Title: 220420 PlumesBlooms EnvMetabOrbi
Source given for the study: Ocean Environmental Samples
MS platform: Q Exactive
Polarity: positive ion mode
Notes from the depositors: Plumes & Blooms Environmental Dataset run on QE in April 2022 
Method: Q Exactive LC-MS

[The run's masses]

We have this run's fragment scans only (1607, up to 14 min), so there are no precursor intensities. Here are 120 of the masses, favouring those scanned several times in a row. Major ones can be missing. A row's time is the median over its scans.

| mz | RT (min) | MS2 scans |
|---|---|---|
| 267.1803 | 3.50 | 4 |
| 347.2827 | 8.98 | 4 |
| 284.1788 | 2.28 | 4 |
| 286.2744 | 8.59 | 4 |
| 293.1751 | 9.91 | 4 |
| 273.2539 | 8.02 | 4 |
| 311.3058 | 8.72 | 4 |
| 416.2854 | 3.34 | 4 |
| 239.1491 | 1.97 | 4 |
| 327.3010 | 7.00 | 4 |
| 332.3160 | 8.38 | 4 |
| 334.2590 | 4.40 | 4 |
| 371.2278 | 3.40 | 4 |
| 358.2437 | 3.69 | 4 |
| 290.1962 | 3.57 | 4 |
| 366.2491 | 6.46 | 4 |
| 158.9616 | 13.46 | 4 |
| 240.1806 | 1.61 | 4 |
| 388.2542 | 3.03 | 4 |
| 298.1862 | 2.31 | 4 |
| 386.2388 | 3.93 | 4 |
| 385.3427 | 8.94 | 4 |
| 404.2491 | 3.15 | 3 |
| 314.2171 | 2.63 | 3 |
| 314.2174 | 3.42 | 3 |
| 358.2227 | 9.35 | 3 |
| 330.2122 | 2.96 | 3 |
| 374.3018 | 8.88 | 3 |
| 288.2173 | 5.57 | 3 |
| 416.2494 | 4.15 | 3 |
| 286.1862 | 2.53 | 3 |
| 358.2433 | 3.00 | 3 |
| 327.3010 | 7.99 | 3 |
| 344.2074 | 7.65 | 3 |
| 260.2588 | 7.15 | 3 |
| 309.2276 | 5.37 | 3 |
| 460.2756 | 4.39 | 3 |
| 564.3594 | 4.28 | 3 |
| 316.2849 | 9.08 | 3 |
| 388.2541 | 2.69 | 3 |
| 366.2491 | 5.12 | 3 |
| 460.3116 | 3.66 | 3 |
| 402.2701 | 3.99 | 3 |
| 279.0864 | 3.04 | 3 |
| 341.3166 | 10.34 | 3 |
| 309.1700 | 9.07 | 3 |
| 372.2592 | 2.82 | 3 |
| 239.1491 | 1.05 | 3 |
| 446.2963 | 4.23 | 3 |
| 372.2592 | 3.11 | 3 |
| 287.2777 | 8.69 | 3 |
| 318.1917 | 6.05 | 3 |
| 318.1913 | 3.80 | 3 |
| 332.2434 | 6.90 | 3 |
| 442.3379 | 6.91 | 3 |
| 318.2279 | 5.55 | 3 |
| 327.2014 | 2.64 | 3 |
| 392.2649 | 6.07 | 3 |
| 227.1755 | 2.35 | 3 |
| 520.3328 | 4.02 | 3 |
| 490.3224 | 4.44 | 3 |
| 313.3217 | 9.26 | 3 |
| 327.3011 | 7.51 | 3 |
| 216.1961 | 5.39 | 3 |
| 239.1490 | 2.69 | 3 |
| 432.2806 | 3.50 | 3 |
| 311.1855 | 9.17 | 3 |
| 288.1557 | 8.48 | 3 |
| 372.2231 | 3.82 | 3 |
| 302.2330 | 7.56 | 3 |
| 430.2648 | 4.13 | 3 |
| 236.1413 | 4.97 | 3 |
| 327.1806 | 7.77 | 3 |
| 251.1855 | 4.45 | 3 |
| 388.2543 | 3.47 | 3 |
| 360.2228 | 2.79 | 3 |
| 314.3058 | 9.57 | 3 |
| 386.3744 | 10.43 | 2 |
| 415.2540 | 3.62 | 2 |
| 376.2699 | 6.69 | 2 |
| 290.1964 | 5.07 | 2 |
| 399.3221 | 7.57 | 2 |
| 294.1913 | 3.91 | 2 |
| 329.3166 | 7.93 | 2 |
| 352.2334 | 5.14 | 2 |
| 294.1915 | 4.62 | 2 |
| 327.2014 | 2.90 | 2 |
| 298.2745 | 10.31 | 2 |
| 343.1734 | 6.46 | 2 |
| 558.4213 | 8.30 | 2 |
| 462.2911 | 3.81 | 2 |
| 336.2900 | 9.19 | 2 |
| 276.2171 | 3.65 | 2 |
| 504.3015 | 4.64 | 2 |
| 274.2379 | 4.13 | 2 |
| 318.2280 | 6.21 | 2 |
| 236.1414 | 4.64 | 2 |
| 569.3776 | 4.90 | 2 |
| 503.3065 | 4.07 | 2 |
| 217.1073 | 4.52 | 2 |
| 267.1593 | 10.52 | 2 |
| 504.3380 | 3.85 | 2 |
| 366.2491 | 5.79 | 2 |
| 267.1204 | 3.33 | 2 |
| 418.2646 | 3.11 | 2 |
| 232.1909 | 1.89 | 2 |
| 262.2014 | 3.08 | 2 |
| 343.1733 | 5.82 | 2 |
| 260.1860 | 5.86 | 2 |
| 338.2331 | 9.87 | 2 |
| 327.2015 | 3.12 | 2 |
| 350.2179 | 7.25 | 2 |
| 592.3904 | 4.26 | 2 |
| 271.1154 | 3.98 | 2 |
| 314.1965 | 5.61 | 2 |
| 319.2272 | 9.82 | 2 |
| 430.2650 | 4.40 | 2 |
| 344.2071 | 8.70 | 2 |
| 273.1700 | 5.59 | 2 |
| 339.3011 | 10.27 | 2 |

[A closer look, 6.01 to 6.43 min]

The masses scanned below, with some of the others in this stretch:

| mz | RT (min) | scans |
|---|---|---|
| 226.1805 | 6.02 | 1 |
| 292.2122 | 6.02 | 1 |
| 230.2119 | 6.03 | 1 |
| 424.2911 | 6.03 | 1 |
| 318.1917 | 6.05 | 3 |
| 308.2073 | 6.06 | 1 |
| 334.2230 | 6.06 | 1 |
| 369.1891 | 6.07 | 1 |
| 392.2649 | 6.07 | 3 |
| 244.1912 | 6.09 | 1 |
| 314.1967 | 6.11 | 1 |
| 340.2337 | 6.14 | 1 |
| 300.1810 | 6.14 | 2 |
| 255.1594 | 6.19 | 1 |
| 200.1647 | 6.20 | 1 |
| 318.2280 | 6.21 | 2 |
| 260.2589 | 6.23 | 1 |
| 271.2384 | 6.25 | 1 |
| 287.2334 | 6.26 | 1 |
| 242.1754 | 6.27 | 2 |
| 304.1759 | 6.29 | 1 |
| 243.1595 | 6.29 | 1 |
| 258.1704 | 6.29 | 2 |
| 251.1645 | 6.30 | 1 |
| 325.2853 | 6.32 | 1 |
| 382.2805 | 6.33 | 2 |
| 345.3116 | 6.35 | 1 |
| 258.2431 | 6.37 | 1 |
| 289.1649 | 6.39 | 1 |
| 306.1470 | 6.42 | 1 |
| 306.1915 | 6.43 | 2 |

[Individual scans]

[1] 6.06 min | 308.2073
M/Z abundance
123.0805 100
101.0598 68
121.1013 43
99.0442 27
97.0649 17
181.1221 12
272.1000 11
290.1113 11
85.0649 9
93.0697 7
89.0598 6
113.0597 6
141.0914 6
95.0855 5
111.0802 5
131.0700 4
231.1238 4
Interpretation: Likely formula C14H26O6 ([M+NH4]+, ion C14H30NO6+). Confidence 0.84.
Peak formulas, by exact mass: 231.1238: C11H19O5+; 181.1221: C11H17O2+; 141.0914: C8H13O2+; 131.0700: C6H11O3+; 123.0805: C8H11O+; 121.1013: C9H13+; 113.0597: C6H9O2+; 111.0802: C7H11O+; 101.0598: C5H9O2+; 99.0442: C5H7O2+; 97.0649: C6H9O+; 95.0855: C7H11+; 93.0697: C7H9+; 89.0598: C4H9O2+; 85.0649: C5H9O+

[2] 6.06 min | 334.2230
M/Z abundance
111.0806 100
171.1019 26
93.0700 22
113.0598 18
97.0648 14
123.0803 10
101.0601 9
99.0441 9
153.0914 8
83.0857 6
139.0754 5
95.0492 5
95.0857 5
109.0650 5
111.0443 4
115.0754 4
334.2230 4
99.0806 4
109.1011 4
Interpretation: Ion formula probably C16H32NO6+. This ion alone may not settle the call. Confidence 0.53.
Peak formulas, by exact mass: 334.2230: C16H32NO6+ precursor; 171.1019: C9H15O3+; 153.0914: C9H13O2+; 139.0754: C8H11O2+; 123.0803: C8H11O+; 115.0754: C6H11O2+; 113.0598: C6H9O2+; 111.0806: C7H11O+; 111.0443: C6H7O2+; 109.1011: C8H13+; 109.0650: C7H9O+; 101.0601: C5H9O2+; 99.0806: C6H11O+; 99.0441: C5H7O2+; 97.0648: C6H9O+; 95.0857: C7H11+; 95.0492: C6H7O+; 93.0700: C7H9+; 83.0857: C6H11+

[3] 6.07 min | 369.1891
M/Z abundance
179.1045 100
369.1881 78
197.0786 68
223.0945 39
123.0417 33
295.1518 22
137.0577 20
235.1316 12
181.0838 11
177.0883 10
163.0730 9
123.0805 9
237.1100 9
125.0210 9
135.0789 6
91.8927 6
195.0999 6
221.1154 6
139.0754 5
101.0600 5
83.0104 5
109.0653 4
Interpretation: Likely formula C17H30O7 ([M+Na]+, ion C17H30NaO7+). Confidence 0.82.
Peak formulas, by exact mass: 369.1881: C17H30NaO7+ precursor; 295.1518: C14H24NaO5+; 237.1100: C11H18NaO4+; 235.1316: C12H20NaO3+; 223.0945: C10H16NaO4+; 221.1154: C11H18NaO3+; 197.0786: C8H14NaO4+; 195.0999: C9H16NaO3+; 181.0838: C8H14NaO3+; 179.1045: C9H16NaO2+; 177.0883: C9H14NaO2+; 163.0730: C8H12NaO2+; 139.0754: C8H11O2+; 137.0577: C6H10NaO2+; 135.0789: C7H12NaO+; 125.0210: C4H6NaO3+; 123.0805: C8H11O+; 123.0417: C5H8NaO2+; 109.0653: C7H9O+; 101.0600: C5H9O2+; 83.0104: C2H4NaO2+

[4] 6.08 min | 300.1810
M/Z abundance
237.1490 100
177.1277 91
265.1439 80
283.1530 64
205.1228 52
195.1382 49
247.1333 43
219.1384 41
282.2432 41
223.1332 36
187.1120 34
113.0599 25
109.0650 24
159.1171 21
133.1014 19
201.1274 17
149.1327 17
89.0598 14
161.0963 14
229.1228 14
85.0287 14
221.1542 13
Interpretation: Likely formula C15H22O5 ([M+NH4]+, ion C15H26NO5+). Confidence 0.99.
Peak formulas, by exact mass: 265.1439: C15H21O4+; 247.1333: C15H19O3+; 237.1490: C14H21O3+; 229.1228: C15H17O2+; 223.1332: C13H19O3+; 221.1542: C14H21O2+; 219.1384: C14H19O2+; 205.1228: C13H17O2+; 201.1274: C14H17O+; 195.1382: C12H19O2+; 187.1120: C13H15O+; 177.1277: C12H17O+; 161.0963: C11H13O+; 159.1171: C12H15+; 149.1327: C11H17+; 133.1014: C10H13+; 113.0599: C6H9O2+; 109.0650: C7H9O+; 89.0598: C4H9O2+; 85.0287: C4H5O2+

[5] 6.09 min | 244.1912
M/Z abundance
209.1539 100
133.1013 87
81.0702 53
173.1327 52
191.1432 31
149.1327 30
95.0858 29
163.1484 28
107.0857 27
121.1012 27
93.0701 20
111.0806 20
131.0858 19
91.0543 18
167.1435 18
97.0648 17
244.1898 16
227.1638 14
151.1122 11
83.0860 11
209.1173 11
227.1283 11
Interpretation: Likely formula C13H22O3 ([M+NH4]+, ion C13H26NO3+). Confidence 0.94.
Structure candidates for C13H22O3 [M+NH4]+, most likely first: tridecane-2,7,12-trione, CC(=O)CCCCC(=O)CCCCC(C)=O 0.14; none of these 0.86
Peak formulas, by exact mass: 244.1898: C13H26NO3+ precursor; 227.1638: C13H23O3+; 209.1539: C13H21O2+; 191.1432: C13H19O+; 173.1327: C13H17+; 167.1435: C11H19O+; 163.1484: C12H19+; 151.1122: C10H15O+; 149.1327: C11H17+; 133.1013: C10H13+; 131.0858: C10H11+; 121.1012: C9H13+; 111.0806: C7H11O+; 107.0857: C8H11+; 97.0648: C6H9O+; 95.0858: C7H11+; 93.0701: C7H9+; 91.0543: C7H7+; 83.0860: C6H11+; 81.0702: C6H9+

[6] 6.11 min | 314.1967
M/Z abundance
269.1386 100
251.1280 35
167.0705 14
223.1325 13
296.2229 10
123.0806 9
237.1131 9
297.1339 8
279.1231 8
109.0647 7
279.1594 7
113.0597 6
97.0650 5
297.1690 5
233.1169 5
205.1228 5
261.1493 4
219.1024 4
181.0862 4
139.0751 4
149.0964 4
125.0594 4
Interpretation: Likely formula C16H24O5 ([M+NH4]+, ion C16H28NO5+). Confidence 0.83.
Peak formulas, by exact mass: 297.1690: C16H25O5+; 279.1594: C16H23O4+; 269.1386: C14H21O5+; 261.1493: C16H21O3+; 251.1280: C14H19O4+; 237.1131: C13H17O4+; 233.1169: C14H17O3+; 223.1325: C13H19O3+; 219.1024: C13H15O3+; 205.1228: C13H17O2+; 181.0862: C10H13O3+; 167.0705: C9H11O3+; 149.0964: C10H13O+; 139.0751: C8H11O2+; 125.0594: C7H9O2+; 123.0806: C8H11O+; 113.0597: C6H9O2+; 109.0647: C7H9O+; 97.0650: C6H9O+

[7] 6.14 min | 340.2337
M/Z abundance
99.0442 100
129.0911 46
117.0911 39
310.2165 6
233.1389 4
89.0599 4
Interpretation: Likely formula C15H30O7 ([M+NH4]+, ion C15H34NO7+). Confidence 0.94.
Structure candidates for C15H30O7 [M+NH4]+, most likely first: CCOCCOCCOCCC(=O)OCCOCCOCC (in silico) 0.20; none of these 0.80
Peak formulas, by exact mass: 129.0911: C7H13O2+; 117.0911: C6H13O2+; 99.0442: C5H7O2+; 89.0599: C4H9O2+

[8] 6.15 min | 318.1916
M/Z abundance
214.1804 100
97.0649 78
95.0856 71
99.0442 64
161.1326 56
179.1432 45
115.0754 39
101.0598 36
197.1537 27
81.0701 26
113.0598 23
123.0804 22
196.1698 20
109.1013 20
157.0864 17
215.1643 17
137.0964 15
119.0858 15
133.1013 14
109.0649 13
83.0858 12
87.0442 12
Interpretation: Ion formula probably C15H28NO6+. Confidence 0.86.
Peak formulas, by exact mass: 215.1643: C12H23O3+; 214.1804: C12H24NO2+; 197.1537: C12H21O2+; 196.1698: C12H22NO+; 179.1432: C12H19O+; 161.1326: C12H17+; 157.0864: C8H13O3+; 137.0964: C9H13O+; 133.1013: C10H13+; 123.0804: C8H11O+; 119.0858: C9H11+; 115.0754: C6H11O2+; 113.0598: C6H9O2+; 109.1013: C8H13+; 109.0649: C7H9O+; 101.0598: C5H9O2+; 99.0442: C5H7O2+; 97.0649: C6H9O+; 95.0856: C7H11+; 87.0442: C4H7O2+; 83.0858: C6H11+; 81.0701: C6H9+

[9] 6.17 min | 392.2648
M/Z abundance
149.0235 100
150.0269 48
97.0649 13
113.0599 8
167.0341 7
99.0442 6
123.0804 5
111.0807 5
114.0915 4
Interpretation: Fragments with one fitting formula: 123.0804 C8H11O+, 113.0599 C6H9O2+, 99.0442 C5H7O2+, 97.0649 C6H9O+.

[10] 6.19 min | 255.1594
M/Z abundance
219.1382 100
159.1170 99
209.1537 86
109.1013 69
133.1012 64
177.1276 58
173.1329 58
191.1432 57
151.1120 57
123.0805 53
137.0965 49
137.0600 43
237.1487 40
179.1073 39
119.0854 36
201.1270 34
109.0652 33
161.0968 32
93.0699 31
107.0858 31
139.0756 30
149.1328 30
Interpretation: Likely formula C14H22O4 ([M+H]+, ion C14H23O4+). Confidence 0.86.
Peak formulas, by exact mass: 237.1487: C14H21O3+; 219.1382: C14H19O2+; 209.1537: C13H21O2+; 201.1270: C14H17O+; 191.1432: C13H19O+; 179.1073: C11H15O2+; 177.1276: C12H17O+; 173.1329: C13H17+; 161.0968: C11H13O+; 159.1170: C12H15+; 151.1120: C10H15O+; 149.1328: C11H17+; 139.0756: C8H11O2+; 137.0965: C9H13O+; 137.0600: C8H9O2+; 133.1012: C10H13+; 123.0805: C8H11O+; 119.0854: C9H11+; 109.1013: C8H13+; 109.0652: C7H9O+; 107.0858: C8H11+; 93.0699: C7H9+

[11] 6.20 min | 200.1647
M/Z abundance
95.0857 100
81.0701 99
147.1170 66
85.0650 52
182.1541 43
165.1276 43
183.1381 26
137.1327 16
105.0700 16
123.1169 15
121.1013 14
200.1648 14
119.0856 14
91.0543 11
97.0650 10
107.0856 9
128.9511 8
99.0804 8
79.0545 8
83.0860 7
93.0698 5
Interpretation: The ion is C11H22NO2+. Confidence 0.96.
Peak formulas, by exact mass: 200.1648: C11H22NO2+ precursor; 183.1381: C11H19O2+; 182.1541: C11H20NO+; 165.1276: C11H17O+; 147.1170: C11H15+; 137.1327: C10H17+; 123.1169: C9H15+; 121.1013: C9H13+; 119.0856: C9H11+; 107.0856: C8H11+; 105.0700: C8H9+; 99.0804: C6H11O+; 97.0650: C6H9O+; 95.0857: C7H11+; 93.0698: C7H9+; 91.0543: C7H7+; 85.0650: C5H9O+; 83.0860: C6H11+; 81.0701: C6H9+; 79.0545: C6H7+

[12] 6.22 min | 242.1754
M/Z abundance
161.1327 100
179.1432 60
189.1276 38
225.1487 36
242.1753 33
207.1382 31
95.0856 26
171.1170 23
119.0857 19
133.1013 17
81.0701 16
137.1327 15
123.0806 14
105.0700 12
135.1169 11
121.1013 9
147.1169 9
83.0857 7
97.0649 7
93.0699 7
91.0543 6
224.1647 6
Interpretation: The ion is C13H24NO3+. Confidence 0.99.
Peak formulas, by exact mass: 242.1753: C13H24NO3+ precursor; 225.1487: C13H21O3+; 224.1647: C13H22NO2+; 207.1382: C13H19O2+; 189.1276: C13H17O+; 179.1432: C12H19O+; 171.1170: C13H15+; 161.1327: C12H17+; 147.1169: C11H15+; 137.1327: C10H17+; 135.1169: C10H15+; 133.1013: C10H13+; 123.0806: C8H11O+; 121.1013: C9H13+; 119.0857: C9H11+; 105.0700: C8H9+; 97.0649: C6H9O+; 95.0856: C7H11+; 93.0699: C7H9+; 91.0543: C7H7+; 83.0857: C6H11+; 81.0701: C6H9+

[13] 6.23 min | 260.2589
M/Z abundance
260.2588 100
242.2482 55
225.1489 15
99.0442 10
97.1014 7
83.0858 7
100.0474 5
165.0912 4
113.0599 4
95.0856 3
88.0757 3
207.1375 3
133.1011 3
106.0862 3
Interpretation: The ion is C15H34NO2+. Confidence 1.00.
Peak formulas, by exact mass: 260.2588: C15H34NO2+ precursor; 242.2482: C15H32NO+; 97.1014: C7H13+; 95.0856: C7H11+; 83.0858: C6H11+

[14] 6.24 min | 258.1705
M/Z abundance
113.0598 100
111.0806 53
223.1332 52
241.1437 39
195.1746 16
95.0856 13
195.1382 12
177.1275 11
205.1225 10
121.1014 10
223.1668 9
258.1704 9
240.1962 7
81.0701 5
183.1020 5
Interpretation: The ion is C13H24NO4+. Confidence 1.00. Likely class: Lactones.
Peak formulas, by exact mass: 258.1704: C13H24NO4+ precursor; 241.1437: C13H21O4+; 223.1332: C13H19O3+; 205.1225: C13H17O2+; 195.1382: C12H19O2+; 183.1020: C10H15O3+; 177.1275: C12H17O+; 121.1014: C9H13+; 113.0598: C6H9O2+; 111.0806: C7H11O+; 95.0856: C7H11+; 81.0701: C6H9+

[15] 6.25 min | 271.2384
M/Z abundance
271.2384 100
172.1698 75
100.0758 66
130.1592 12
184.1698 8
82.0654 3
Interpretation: Likely formula C15H30N2O2 ([M+H]+, ion C15H31N2O2+). Confidence 0.84.
Peak formulas, by exact mass: 271.2384: C15H31N2O2+ precursor; 184.1698: C11H22NO+; 172.1698: C10H22NO+; 130.1592: C8H20N+; 100.0758: C5H10NO+; 82.0654: C5H8N+

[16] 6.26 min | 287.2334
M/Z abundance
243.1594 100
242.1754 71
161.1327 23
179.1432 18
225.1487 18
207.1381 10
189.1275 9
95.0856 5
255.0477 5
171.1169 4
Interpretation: Ion formula probably C15H31N2O3+. This spectrum alone may not be enough to confirm it. Some main peaks are unassigned, so the spectrum may be mixed.

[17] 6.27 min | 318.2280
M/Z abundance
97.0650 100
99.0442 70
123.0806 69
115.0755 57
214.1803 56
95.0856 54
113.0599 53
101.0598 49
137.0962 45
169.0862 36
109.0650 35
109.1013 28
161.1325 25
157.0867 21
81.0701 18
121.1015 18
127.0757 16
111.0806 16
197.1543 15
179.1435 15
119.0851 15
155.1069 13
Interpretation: Ion formula probably C16H32NO5+. Confidence 0.55.
Peak formulas, by exact mass: 214.1803: C12H24NO2+; 197.1543: C12H21O2+; 169.0862: C9H13O3+; 161.1325: C12H17+; 157.0867: C8H13O3+; 155.1069: C9H15O2+; 137.0962: C9H13O+; 127.0757: C7H11O2+; 123.0806: C8H11O+; 121.1015: C9H13+; 119.0851: C9H11+; 115.0755: C6H11O2+; 113.0599: C6H9O2+; 111.0806: C7H11O+; 109.1013: C8H13+; 109.0650: C7H9O+; 101.0598: C5H9O2+; 99.0442: C5H7O2+; 97.0650: C6H9O+; 95.0856: C7H11+; 81.0701: C6H9+

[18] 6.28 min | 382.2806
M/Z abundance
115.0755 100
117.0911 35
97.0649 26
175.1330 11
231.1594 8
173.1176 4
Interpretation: Likely formula C18H36O7 ([M+NH4]+, ion C18H40NO7+). Confidence 0.99. Likely class: Organooxygen compounds.
Structure candidates for C18H36O7 [M+NH4]+, most likely first: CC(O)COC(C)COC(C)COC(C)COC(C)COCC1CO1 (in silico) 0.07; CC(O)COC(C)COCC(C)OCC(C)OCC1COC(C)(C)O1 0.04; CC(=O)COCC(C)OCC(C)OCC(C)OCC(C)OCC(C)O (in silico) 0.03; none of these 0.86
Peak formulas, by exact mass: 175.1330: C9H19O3+; 173.1176: C9H17O3+; 117.0911: C6H13O2+; 115.0755: C6H11O2+; 97.0649: C6H9O+

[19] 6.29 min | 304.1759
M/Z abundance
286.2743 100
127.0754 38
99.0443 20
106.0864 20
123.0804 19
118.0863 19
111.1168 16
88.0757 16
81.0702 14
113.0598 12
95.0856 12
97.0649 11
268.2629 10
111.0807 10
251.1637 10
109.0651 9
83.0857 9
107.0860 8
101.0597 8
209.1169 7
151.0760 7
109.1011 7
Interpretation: Ion formula probably C14H26NO6+. Confidence 0.54.
Structure candidates for C14H22O6 [M+NH4]+, most likely first: C=CCOC1OC(C)C2OC(C)(C)OC2C1OC(C)=O 0.15; C=CCOC1OC(C)C(OC(C)=O)C2OC(C)(C)OC12 0.07; none of these 0.78
Peak formulas, by exact mass: 209.1169: C12H17O3+; 151.0760: C9H11O2+; 127.0754: C7H11O2+; 123.0804: C8H11O+; 118.0863: C5H12NO2+; 113.0598: C6H9O2+; 111.1168: C8H15+; 111.0807: C7H11O+; 109.1011: C8H13+; 109.0651: C7H9O+; 107.0860: C8H11+; 106.0864: C4H12NO2+; 101.0597: C5H9O2+; 99.0443: C5H7O2+; 97.0649: C6H9O+; 95.0856: C7H11+; 88.0757: C4H10NO+; 83.0857: C6H11+; 81.0702: C6H9+

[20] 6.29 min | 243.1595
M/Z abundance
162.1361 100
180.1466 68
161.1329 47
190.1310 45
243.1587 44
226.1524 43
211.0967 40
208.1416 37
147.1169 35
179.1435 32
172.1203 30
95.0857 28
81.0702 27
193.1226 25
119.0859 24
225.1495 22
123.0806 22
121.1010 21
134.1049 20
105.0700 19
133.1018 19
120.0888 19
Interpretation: The ion is C13H23O4+.

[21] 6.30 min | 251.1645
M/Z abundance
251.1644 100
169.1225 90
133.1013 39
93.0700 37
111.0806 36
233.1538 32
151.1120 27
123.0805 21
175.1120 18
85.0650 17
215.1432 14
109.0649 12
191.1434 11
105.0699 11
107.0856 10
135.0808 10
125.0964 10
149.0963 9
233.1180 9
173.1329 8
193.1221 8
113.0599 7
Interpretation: The ion is C15H23O3+. Confidence 1.00.
Peak formulas, by exact mass: 251.1644: C15H23O3+ precursor; 233.1538: C15H21O2+; 215.1432: C15H19O+; 193.1221: C12H17O2+; 191.1434: C13H19O+; 175.1120: C12H15O+; 173.1329: C13H17+; 169.1225: C10H17O2+; 151.1120: C10H15O+; 149.0963: C10H13O+; 135.0808: C9H11O+; 133.1013: C10H13+; 125.0964: C8H13O+; 123.0805: C8H11O+; 113.0599: C6H9O2+; 111.0806: C7H11O+; 109.0649: C7H9O+; 107.0856: C8H11+; 105.0699: C8H9+; 93.0700: C7H9+; 85.0650: C5H9O+

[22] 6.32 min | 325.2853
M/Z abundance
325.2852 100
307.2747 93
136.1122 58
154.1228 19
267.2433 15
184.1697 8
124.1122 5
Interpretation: Likely formula C19H36N2O2 ([M+H]+, ion C19H37N2O2+). Confidence 0.84.
Peak formulas, by exact mass: 325.2852: C19H37N2O2+ precursor; 307.2747: C19H35N2O+; 267.2433: C16H31N2O+; 184.1697: C11H22NO+; 154.1228: C9H16NO+; 136.1122: C9H14N+; 124.1122: C8H14N+

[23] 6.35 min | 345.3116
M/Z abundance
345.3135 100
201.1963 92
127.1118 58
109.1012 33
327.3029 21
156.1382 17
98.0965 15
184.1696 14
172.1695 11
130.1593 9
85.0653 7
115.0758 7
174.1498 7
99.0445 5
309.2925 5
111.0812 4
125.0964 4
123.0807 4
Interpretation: The ion is C19H41N2O3+. Confidence 0.93.
Peak formulas, by exact mass: 345.3135: C19H41N2O3+ precursor; 201.1963: C11H25N2O+; 184.1696: C11H22NO+; 174.1498: C9H20NO2+; 172.1695: C10H22NO+; 156.1382: C9H18NO+; 130.1593: C8H20N+; 127.1118: C8H15O+; 125.0964: C8H13O+; 123.0807: C8H11O+; 115.0758: C6H11O2+; 111.0812: C7H11O+; 109.1012: C8H13+; 99.0445: C5H7O2+; 98.0965: C6H12N+; 85.0653: C5H9O+

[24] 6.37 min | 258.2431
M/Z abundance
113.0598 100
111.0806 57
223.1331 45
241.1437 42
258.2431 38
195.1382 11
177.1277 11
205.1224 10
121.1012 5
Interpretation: Ion formula probably C15H32NO2+. Confidence 0.81.
Peak formulas, by exact mass: 258.2431: C15H32NO2+ precursor; 121.1012: C9H13+; 113.0598: C6H9O2+; 111.0806: C7H11O+

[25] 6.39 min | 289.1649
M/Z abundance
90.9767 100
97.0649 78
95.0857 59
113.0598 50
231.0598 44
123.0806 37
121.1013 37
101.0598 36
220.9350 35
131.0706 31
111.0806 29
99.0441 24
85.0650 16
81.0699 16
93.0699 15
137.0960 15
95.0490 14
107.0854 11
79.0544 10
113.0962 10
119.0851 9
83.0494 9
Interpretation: Ion formula probably C14H25O6+. Confidence 0.73.
Peak formulas, by exact mass: 137.0960: C9H13O+; 131.0706: C6H11O3+; 123.0806: C8H11O+; 121.1013: C9H13+; 119.0851: C9H11+; 113.0962: C7H13O+; 113.0598: C6H9O2+; 111.0806: C7H11O+; 107.0854: C8H11+; 101.0598: C5H9O2+; 99.0441: C5H7O2+; 97.0649: C6H9O+; 95.0857: C7H11+; 95.0490: C6H7O+; 93.0699: C7H9+; 85.0650: C5H9O+; 83.0494: C5H7O+; 81.0699: C6H9+; 79.0544: C6H7+

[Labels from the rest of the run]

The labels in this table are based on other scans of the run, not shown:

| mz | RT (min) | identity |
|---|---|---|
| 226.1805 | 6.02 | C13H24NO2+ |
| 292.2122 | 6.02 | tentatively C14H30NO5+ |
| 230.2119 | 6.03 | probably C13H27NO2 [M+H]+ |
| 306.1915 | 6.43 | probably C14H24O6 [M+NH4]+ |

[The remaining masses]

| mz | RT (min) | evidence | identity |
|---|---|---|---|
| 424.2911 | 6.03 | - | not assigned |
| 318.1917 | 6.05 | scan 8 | tentatively C15H28NO6+ |
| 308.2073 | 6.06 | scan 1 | probably C14H26O6 [M+NH4]+ |
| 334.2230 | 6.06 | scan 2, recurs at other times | tentatively C16H32NO6+ (perhaps background, or a peak's tail) |
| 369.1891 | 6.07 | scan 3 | probably C17H30O7 [M+Na]+ |
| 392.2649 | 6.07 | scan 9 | not assigned |
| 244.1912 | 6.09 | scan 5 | probably C13H22O3 [M+NH4]+ |
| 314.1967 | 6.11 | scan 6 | probably C16H24O5 [M+NH4]+ |
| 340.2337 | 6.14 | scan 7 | probably C15H30O7 [M+NH4]+ |
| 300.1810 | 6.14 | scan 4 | probably C15H22O5 [M+NH4]+ |
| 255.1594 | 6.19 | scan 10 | probably C14H22O4 [M+H]+ |
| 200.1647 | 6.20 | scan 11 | C11H22NO2+ |
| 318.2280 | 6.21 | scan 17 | tentatively C16H32NO5+ |
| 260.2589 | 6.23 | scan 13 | C15H34NO2+ |
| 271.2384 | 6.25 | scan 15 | probably C15H30N2O2 [M+H]+ |
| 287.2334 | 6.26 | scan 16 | tentatively C15H31N2O3+ (the spectrum may be mixed) |
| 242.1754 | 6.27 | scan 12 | C13H24NO3+ |
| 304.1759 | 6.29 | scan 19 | tentatively C14H26NO6+ |
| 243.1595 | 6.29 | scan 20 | probably C13H23O4+ |
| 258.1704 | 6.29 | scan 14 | C13H24NO4+ |
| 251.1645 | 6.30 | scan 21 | C15H23O3+ |
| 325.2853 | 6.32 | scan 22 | probably C19H36N2O2 [M+H]+ |
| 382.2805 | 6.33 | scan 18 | probably C18H36O7 [M+NH4]+ |
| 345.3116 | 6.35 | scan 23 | C19H41N2O3+ |
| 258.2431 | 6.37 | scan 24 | tentatively C15H32NO2+ |
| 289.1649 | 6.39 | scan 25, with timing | probably [M+H]+ of the molecule that gives 306.1915 (C14H24O6) |
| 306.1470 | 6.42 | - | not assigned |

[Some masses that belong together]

- At 6.43 min, 2 masses probably come from one molecule, C14H24O6: 306.1915 [M+NH4]+ and 289.1649 [M+H]+.